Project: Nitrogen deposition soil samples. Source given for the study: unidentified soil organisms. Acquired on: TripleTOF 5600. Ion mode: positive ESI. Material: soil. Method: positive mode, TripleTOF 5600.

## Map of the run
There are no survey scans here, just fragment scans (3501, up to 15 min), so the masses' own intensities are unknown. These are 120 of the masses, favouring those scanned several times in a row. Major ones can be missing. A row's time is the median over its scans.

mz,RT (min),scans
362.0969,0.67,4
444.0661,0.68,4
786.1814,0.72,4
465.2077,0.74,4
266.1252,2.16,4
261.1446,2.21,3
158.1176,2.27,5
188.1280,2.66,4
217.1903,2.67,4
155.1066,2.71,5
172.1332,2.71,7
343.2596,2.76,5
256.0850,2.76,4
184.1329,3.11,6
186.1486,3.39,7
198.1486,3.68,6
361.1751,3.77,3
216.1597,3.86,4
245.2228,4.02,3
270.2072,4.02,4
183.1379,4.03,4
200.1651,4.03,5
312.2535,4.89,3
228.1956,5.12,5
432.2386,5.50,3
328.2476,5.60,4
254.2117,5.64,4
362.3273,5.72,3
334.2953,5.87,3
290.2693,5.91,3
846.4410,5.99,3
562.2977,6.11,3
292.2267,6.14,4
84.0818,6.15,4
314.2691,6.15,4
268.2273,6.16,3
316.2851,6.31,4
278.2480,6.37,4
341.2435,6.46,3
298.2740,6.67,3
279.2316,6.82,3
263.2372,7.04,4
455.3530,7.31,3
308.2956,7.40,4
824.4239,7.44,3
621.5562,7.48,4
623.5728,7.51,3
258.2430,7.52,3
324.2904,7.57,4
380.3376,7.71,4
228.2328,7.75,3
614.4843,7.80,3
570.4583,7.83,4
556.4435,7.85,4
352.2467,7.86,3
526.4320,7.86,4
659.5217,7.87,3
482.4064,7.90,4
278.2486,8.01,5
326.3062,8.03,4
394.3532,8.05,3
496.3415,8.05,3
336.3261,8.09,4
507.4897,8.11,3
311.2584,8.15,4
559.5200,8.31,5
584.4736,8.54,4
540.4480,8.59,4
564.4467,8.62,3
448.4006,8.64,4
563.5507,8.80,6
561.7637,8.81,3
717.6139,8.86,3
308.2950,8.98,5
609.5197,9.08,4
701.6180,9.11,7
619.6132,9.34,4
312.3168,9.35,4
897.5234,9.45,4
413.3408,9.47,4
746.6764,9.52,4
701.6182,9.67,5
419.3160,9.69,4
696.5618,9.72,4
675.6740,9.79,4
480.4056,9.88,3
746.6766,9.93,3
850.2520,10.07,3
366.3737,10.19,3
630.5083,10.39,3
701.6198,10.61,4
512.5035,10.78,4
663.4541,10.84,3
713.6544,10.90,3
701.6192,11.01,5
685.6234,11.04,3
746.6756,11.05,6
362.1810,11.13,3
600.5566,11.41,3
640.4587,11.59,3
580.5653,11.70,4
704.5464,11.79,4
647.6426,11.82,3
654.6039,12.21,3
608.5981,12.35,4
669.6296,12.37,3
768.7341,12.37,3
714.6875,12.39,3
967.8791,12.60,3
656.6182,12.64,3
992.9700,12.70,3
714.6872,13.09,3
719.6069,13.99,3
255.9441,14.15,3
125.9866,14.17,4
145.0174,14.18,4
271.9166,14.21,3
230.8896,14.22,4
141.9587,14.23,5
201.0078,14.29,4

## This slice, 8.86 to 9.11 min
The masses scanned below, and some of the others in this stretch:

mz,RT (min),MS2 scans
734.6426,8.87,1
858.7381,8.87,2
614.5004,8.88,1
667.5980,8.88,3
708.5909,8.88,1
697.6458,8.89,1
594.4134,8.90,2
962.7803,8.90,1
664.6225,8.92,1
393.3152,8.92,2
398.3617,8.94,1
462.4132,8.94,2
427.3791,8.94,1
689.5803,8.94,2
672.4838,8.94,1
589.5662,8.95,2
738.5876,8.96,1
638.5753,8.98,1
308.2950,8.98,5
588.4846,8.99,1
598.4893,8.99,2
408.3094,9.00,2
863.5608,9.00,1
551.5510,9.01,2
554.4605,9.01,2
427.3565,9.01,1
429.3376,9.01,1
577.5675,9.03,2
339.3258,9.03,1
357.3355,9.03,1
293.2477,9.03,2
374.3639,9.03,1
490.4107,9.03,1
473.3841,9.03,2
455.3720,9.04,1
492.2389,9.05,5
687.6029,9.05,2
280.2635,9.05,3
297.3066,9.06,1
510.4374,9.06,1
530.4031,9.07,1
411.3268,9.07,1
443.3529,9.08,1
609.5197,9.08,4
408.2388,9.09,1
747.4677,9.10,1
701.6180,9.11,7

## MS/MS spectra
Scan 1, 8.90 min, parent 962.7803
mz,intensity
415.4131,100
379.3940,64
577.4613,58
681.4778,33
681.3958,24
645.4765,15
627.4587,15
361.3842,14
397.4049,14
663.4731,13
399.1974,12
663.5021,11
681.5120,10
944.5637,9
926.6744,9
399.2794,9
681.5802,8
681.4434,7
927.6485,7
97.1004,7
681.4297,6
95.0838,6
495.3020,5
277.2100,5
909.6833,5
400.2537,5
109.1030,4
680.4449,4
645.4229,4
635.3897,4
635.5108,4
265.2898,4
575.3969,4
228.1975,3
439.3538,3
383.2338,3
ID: Best ion formula, uncertain: C54H108NO12+. Another ion of the same compound would help confirm this. Confidence 0.55.
Peak formulas, by exact mass:
- m/z 97.1004 C7H13+
- m/z 361.3842 C26H49+
- m/z 379.3940 C26H51O+
- m/z 397.4049 C26H53O2+
- m/z 400.2537 C17H38NO9+
- m/z 415.4131 C26H55O3+
- m/z 663.4731 C35H67O11+
- m/z 663.5021 C36H71O10+
- m/z 681.4778 C35H69O12+
- m/z 681.5120 C36H73O11+

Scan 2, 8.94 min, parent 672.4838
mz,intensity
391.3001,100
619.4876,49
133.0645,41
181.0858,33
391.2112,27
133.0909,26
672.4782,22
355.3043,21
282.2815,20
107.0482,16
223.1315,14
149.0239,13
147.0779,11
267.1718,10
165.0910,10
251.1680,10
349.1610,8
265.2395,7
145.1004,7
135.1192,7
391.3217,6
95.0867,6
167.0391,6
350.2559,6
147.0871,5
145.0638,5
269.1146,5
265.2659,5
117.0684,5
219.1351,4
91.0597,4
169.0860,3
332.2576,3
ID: Best ion formula, uncertain: C40H66NO7+. Confidence 0.59.
Peak formulas, by exact mass:
- m/z 95.0867 C7H11+
- m/z 107.0482 C7H7O+
- m/z 133.0645 C9H9O+
- m/z 145.1004 C11H13+
- m/z 149.0239 C8H5O3+
- m/z 165.0910 C10H13O2+
- m/z 181.0858 C10H13O3+
- m/z 282.2815 C18H36NO+
- m/z 349.1610 C26H21O+
- m/z 350.2559 C17H36NO6+
- m/z 391.2112 C22H31O6+
- m/z 391.3001 C28H39O+
- m/z 391.3217 C25H43O3+
- m/z 672.4782 C40H66NO7+ (precursor)

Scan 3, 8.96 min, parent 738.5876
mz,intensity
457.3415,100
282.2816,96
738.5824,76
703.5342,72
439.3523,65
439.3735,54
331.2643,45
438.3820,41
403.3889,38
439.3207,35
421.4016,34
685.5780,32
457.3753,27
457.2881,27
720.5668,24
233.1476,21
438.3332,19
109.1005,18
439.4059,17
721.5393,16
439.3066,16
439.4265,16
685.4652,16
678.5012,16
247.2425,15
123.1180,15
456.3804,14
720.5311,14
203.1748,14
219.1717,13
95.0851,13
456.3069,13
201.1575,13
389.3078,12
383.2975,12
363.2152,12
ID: Small ions: 123.1180 C9H15+, 95.0851 C7H11+.

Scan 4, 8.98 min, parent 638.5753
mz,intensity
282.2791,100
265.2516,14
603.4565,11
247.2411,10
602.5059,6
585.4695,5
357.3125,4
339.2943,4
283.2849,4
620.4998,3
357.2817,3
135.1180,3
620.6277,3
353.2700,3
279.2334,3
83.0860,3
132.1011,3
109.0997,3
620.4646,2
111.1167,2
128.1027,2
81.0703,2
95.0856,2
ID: The ion is C39H76NO5+. Confidence 0.99. Likely class: Glycerolipids.
Peak formulas, by exact mass:
- m/z 247.2411 C18H31+
- m/z 265.2516 C18H33O+
- m/z 282.2791 C18H36NO+

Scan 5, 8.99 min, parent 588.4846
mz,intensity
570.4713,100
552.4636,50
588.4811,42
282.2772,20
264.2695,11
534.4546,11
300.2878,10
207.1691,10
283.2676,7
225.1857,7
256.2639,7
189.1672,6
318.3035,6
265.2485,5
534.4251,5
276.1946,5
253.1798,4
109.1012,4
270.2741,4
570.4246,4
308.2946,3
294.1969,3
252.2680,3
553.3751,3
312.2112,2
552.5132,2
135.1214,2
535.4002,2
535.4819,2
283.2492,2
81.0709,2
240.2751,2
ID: C33H66NO7+; most likely C33H65NO7 as [M+H]+. No structure assigned. Confidence 0.95.
Peak formulas, by exact mass:
- m/z 109.1012 C8H13+
- m/z 225.1857 C14H25O2+
- m/z 253.1798 C15H25O3+
- m/z 256.2639 C16H34NO+
- m/z 264.2695 C18H34N+
- m/z 276.1946 C17H26NO2+
- m/z 534.4546 C33H60NO4+ (loss of 3 H2O)
- m/z 552.4636 C33H62NO5+ (loss of 2 H2O)
- m/z 570.4713 C33H64NO6+ (loss of H2O)
- m/z 588.4811 C33H66NO7+ (precursor)

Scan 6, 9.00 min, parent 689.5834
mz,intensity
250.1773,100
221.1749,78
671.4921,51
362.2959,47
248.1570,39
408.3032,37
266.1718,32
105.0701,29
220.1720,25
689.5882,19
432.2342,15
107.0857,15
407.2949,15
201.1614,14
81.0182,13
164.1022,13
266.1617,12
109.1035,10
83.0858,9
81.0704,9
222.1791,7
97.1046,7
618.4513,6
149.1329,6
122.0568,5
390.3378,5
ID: Small ions: 149.1329 C11H17+, 107.0857 C8H11+, 105.0701 C8H9+, 83.0858 C6H11+, 81.0704 C6H9+.

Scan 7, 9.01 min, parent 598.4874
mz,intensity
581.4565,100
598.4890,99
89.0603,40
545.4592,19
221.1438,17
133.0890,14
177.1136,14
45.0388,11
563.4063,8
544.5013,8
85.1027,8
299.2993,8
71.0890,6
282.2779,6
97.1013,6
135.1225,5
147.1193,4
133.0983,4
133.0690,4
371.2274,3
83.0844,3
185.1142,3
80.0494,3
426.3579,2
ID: The ion is C31H68NO9+. A better scan would help confirm this.

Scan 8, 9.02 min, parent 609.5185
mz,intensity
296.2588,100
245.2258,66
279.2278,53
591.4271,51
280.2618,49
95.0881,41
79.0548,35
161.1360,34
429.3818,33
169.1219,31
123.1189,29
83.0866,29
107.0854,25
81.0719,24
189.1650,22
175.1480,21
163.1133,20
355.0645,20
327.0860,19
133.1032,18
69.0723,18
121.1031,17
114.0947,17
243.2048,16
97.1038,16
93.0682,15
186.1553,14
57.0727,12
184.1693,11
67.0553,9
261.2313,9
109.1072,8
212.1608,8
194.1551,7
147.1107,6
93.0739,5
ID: Small ions: 107.0854 C8H11+, 83.0866 C6H11+, 79.0548 C6H7+, 67.0553 C5H7+.

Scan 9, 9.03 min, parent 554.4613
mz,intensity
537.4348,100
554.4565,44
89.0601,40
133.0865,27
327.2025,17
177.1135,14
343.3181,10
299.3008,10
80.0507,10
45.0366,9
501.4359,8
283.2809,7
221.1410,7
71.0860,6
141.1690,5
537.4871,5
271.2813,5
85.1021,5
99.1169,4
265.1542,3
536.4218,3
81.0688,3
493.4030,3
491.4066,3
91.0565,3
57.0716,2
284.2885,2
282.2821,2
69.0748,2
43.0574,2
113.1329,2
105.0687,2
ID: C29H64NO8+; most likely C29H60O8 as [M+NH4]+. No structure assigned. Confidence 0.95. Likely class: Organooxygen compounds.
Chance of each structure for C29H60O8 [M+NH4]+:
- 0.51 CCCCCCCCCCCCCCCOCCOCCOCCOCCOCCOCCOCCO
- 0.05 CC(C)CCCC(C)CCCC(C)CCOCCOCCOCCOCCOCCOCCOCCO
- 0.44 other
Peak formulas, by exact mass:
- m/z 71.0860 C5H11+
- m/z 85.1021 C6H13+
- m/z 99.1169 C7H15+
- m/z 327.2025 C14H31O8+
- m/z 537.4348 C29H61O8+ (loss of NH3)

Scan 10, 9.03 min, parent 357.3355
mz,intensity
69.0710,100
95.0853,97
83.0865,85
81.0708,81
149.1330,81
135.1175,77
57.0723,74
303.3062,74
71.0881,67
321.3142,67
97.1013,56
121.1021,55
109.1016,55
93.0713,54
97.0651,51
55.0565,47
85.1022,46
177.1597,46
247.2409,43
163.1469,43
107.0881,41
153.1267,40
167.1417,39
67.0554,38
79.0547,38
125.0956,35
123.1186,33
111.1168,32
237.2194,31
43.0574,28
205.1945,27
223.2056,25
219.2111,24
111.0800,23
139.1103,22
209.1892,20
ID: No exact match. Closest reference: Methyl 12-hydroxyoctadecanoate, CCCCCCC(O)CCCCCCCCCCC(=O)OC ([M+H]+ 315.2894), shifted by +42.0470 (+C3H6). (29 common, 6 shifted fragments) That gives C22H44O3 ([M+H]+). Reads as C3H6 more (longer chain). The formula is firmer than the structure.
Peak formulas, by exact mass:
- m/z 67.0554 C5H7+
- m/z 69.0710 C5H9+
- m/z 79.0547 C6H7+
- m/z 81.0708 C6H9+
- m/z 83.0865 C6H11+
- m/z 85.1022 C6H13+
- m/z 95.0853 C7H11+
- m/z 97.0651 C6H9O+
- m/z 97.1013 C7H13+
- m/z 109.1016 C8H13+
- m/z 111.0800 C7H11O+
- m/z 111.1168 C8H15+
- m/z 121.1021 C9H13+
- m/z 125.0956 C8H13O+
- m/z 135.1175 C10H15+
- m/z 149.1330 C11H17+
- m/z 153.1267 C10H17O+

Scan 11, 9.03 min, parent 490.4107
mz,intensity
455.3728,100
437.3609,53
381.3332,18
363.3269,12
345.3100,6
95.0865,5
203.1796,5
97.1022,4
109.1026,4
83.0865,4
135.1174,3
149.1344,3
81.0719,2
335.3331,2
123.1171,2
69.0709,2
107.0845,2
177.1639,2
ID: A weak lead: MG 24:1;O2, C27H52O6, [M+NH4]+. Confidence 0.54.
Peak formulas, by exact mass:
- m/z 95.0865 C7H11+
- m/z 97.1022 C7H13+
- m/z 203.1796 C15H23+
- m/z 363.3269 C24H43O2+
- m/z 437.3609 C27H49O4+ (loss of 2 H2O + NH3)
- m/z 455.3728 C27H51O5+ (loss of H2O + NH3)

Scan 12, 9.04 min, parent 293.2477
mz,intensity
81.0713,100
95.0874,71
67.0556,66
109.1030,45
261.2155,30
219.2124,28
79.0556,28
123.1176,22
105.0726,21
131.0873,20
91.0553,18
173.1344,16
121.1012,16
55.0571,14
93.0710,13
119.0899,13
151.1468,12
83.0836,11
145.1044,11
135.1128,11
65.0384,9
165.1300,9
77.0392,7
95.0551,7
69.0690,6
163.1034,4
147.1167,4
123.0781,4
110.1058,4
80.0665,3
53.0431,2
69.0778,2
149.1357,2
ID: The ion is C19H33O2+. A better scan would help confirm this.

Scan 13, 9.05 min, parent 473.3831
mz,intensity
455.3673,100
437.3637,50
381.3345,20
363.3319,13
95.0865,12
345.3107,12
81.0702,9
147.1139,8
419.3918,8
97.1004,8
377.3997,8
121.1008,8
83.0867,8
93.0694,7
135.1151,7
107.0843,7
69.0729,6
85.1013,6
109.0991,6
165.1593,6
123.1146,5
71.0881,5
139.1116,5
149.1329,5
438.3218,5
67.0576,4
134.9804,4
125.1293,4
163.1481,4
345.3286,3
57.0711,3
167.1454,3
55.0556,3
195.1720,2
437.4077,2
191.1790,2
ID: Appears at about the same time as scan 11, and together they fit one molecule, C27H52O6, as [M+NH4]+ there and [M+H]+ here. So this ion is probably C27H53O6+.

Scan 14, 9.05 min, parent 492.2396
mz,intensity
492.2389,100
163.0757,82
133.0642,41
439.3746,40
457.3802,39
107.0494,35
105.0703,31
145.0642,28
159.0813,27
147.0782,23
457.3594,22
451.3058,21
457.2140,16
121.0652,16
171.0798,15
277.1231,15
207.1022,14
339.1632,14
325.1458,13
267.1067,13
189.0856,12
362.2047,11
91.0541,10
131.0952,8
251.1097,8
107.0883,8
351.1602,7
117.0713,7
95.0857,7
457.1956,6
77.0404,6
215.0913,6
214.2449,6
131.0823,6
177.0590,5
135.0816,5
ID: C29H34NO6+; most likely C29H30O6 as [M+NH4]+. No structure assigned. A better scan would help confirm this. Confidence 0.88.
Peak formulas, by exact mass:
- m/z 91.0541 C7H7+
- m/z 95.0857 C7H11+
- m/z 105.0703 C8H9+
- m/z 107.0494 C7H7O+
- m/z 121.0652 C8H9O+
- m/z 133.0642 C9H9O+
- m/z 135.0816 C9H11O+
- m/z 145.0642 C10H9O+
- m/z 159.0813 C11H11O+
- m/z 163.0757 C10H11O2+
- m/z 171.0798 C12H11O+
- m/z 207.1022 C12H15O3+
- m/z 215.0913 C10H15O5+
- m/z 277.1231 C19H17O2+
- m/z 325.1458 C20H21O4+
- m/z 339.1632 C24H21NO+•
- m/z 351.1602 C22H23O4+
- m/z 362.2047 C28H26+•
- m/z 492.2389 C29H34NO6+ (precursor)

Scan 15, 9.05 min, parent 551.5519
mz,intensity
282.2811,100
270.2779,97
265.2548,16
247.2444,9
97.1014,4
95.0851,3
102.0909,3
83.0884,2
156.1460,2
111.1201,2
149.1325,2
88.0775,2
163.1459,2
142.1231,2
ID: The ion is C35H71N2O2+. Confidence 0.99.
Peak formulas, by exact mass:
- m/z 265.2548 C18H33O+
- m/z 270.2779 C17H36NO+
- m/z 282.2811 C18H36NO+

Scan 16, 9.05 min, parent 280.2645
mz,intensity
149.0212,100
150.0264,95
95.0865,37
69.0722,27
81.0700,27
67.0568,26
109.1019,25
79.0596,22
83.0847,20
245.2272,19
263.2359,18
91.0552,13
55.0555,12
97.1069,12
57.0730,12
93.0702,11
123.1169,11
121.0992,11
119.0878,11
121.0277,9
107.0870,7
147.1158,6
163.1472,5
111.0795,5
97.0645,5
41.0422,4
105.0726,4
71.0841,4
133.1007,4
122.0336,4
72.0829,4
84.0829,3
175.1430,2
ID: The ion is C18H34NO+. A better scan would help confirm this. Much of the strong signal is not assigned to this ion.

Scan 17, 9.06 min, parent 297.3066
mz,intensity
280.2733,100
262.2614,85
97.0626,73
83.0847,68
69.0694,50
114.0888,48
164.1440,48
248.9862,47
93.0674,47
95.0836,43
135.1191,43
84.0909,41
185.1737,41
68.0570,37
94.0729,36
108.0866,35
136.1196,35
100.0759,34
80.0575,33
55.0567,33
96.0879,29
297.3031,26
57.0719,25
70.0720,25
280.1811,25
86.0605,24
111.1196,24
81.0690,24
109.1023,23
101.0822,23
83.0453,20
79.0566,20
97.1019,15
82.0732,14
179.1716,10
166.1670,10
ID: Small ions: 97.1019 C7H13+, 86.0605 C4H8NO+, 83.0847 C6H11+, 69.0694 C5H9+.

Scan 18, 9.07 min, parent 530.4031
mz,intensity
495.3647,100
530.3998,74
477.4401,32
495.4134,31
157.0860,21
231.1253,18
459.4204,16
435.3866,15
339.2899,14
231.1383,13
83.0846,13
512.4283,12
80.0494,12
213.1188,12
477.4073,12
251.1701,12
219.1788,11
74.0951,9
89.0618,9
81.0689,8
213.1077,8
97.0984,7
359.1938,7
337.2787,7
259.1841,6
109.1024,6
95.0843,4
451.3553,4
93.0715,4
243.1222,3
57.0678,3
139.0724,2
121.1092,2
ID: Losses from the precursor: H2O + NH3 to 495.3647. Small ions: 109.1024 C8H13+, 83.0846 C6H11+, 80.0494 C5H6N+.

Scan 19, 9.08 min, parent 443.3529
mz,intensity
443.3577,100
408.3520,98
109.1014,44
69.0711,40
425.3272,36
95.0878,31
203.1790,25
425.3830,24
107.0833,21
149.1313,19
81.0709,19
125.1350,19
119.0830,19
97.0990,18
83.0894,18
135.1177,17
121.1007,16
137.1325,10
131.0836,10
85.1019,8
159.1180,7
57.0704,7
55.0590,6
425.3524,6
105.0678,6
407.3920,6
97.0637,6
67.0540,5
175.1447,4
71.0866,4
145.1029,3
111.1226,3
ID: Small ions: 159.1180 C12H15+, 137.1325 C10H17+, 135.1177 C10H15+, 121.1007 C9H13+, 109.1014 C8H13+, 85.1019 C6H13+, 81.0709 C6H9+, 69.0711 C5H9+, 57.0704 C4H9+.

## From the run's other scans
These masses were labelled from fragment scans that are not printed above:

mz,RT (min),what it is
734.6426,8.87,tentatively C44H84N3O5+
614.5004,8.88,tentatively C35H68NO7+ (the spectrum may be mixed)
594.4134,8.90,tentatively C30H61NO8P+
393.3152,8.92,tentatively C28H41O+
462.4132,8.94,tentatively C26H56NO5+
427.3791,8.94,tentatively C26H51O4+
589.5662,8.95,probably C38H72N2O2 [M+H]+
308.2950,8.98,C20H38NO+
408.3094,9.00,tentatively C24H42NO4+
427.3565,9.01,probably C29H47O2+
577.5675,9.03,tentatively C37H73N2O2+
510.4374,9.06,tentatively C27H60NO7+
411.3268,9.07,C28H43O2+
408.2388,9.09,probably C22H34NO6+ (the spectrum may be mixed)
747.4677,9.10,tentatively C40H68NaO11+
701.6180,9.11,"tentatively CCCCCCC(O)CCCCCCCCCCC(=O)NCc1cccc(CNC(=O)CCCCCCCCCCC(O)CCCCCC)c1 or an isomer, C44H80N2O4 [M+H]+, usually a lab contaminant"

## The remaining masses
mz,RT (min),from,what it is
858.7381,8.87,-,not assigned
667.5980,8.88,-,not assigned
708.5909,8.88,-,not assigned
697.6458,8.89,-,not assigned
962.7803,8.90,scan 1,tentatively C54H108NO12+
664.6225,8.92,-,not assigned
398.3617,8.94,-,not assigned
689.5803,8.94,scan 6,not assigned
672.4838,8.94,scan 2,tentatively C40H66NO7+
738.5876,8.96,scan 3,not assigned
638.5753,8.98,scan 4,C39H76NO5+
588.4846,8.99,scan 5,probably C33H65NO7 [M+H]+
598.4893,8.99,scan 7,probably C31H68NO9+
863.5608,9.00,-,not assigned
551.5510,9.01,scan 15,C35H71N2O2+
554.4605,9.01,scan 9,probably C29H60O8 [M+NH4]+
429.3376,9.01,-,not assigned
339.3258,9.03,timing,probably [M+H-H2O]+ of the molecule that gives 357.3355 (C22H44O3)
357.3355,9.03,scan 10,probably C22H44O3 [M+H]+
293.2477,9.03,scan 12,probably C19H33O2+
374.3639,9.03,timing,probably [M+NH4]+ of the molecule that gives 357.3355 (C22H44O3)
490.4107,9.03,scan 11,"tentatively MG 24:1;O2, C27H52O6 [M+NH4]+"
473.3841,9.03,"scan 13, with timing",probably [M+H]+ of the molecule that gives 490.4107 (tentatively MG 24:1;O2)
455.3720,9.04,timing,probably [M+H-H2O]+ of the molecule that gives 490.4107 (tentatively MG 24:1;O2)
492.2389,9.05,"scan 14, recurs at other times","probably C29H30O6 [M+NH4]+ (perhaps background, or a peak's tail)"
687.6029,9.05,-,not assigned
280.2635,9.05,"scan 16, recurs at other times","probably C18H34NO+ (the spectrum may be mixed) (perhaps background, or a peak's tail)"
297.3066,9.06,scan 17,not assigned
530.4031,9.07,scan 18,not assigned
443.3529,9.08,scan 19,not assigned
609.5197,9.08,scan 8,not assigned

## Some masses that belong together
- At 9.03 min, 3 masses probably come from one molecule, C22H44O3: 357.3355 [M+H]+, 374.3639 [M+NH4]+ and 339.3258 [M+H-H2O]+.
- At 9.03 min, 3 masses probably come from one molecule, tentatively MG 24:1;O2 (C27H52O6): 490.4107 [M+NH4]+, 473.3841 [M+H]+ and 455.3720 [M+H-H2O]+.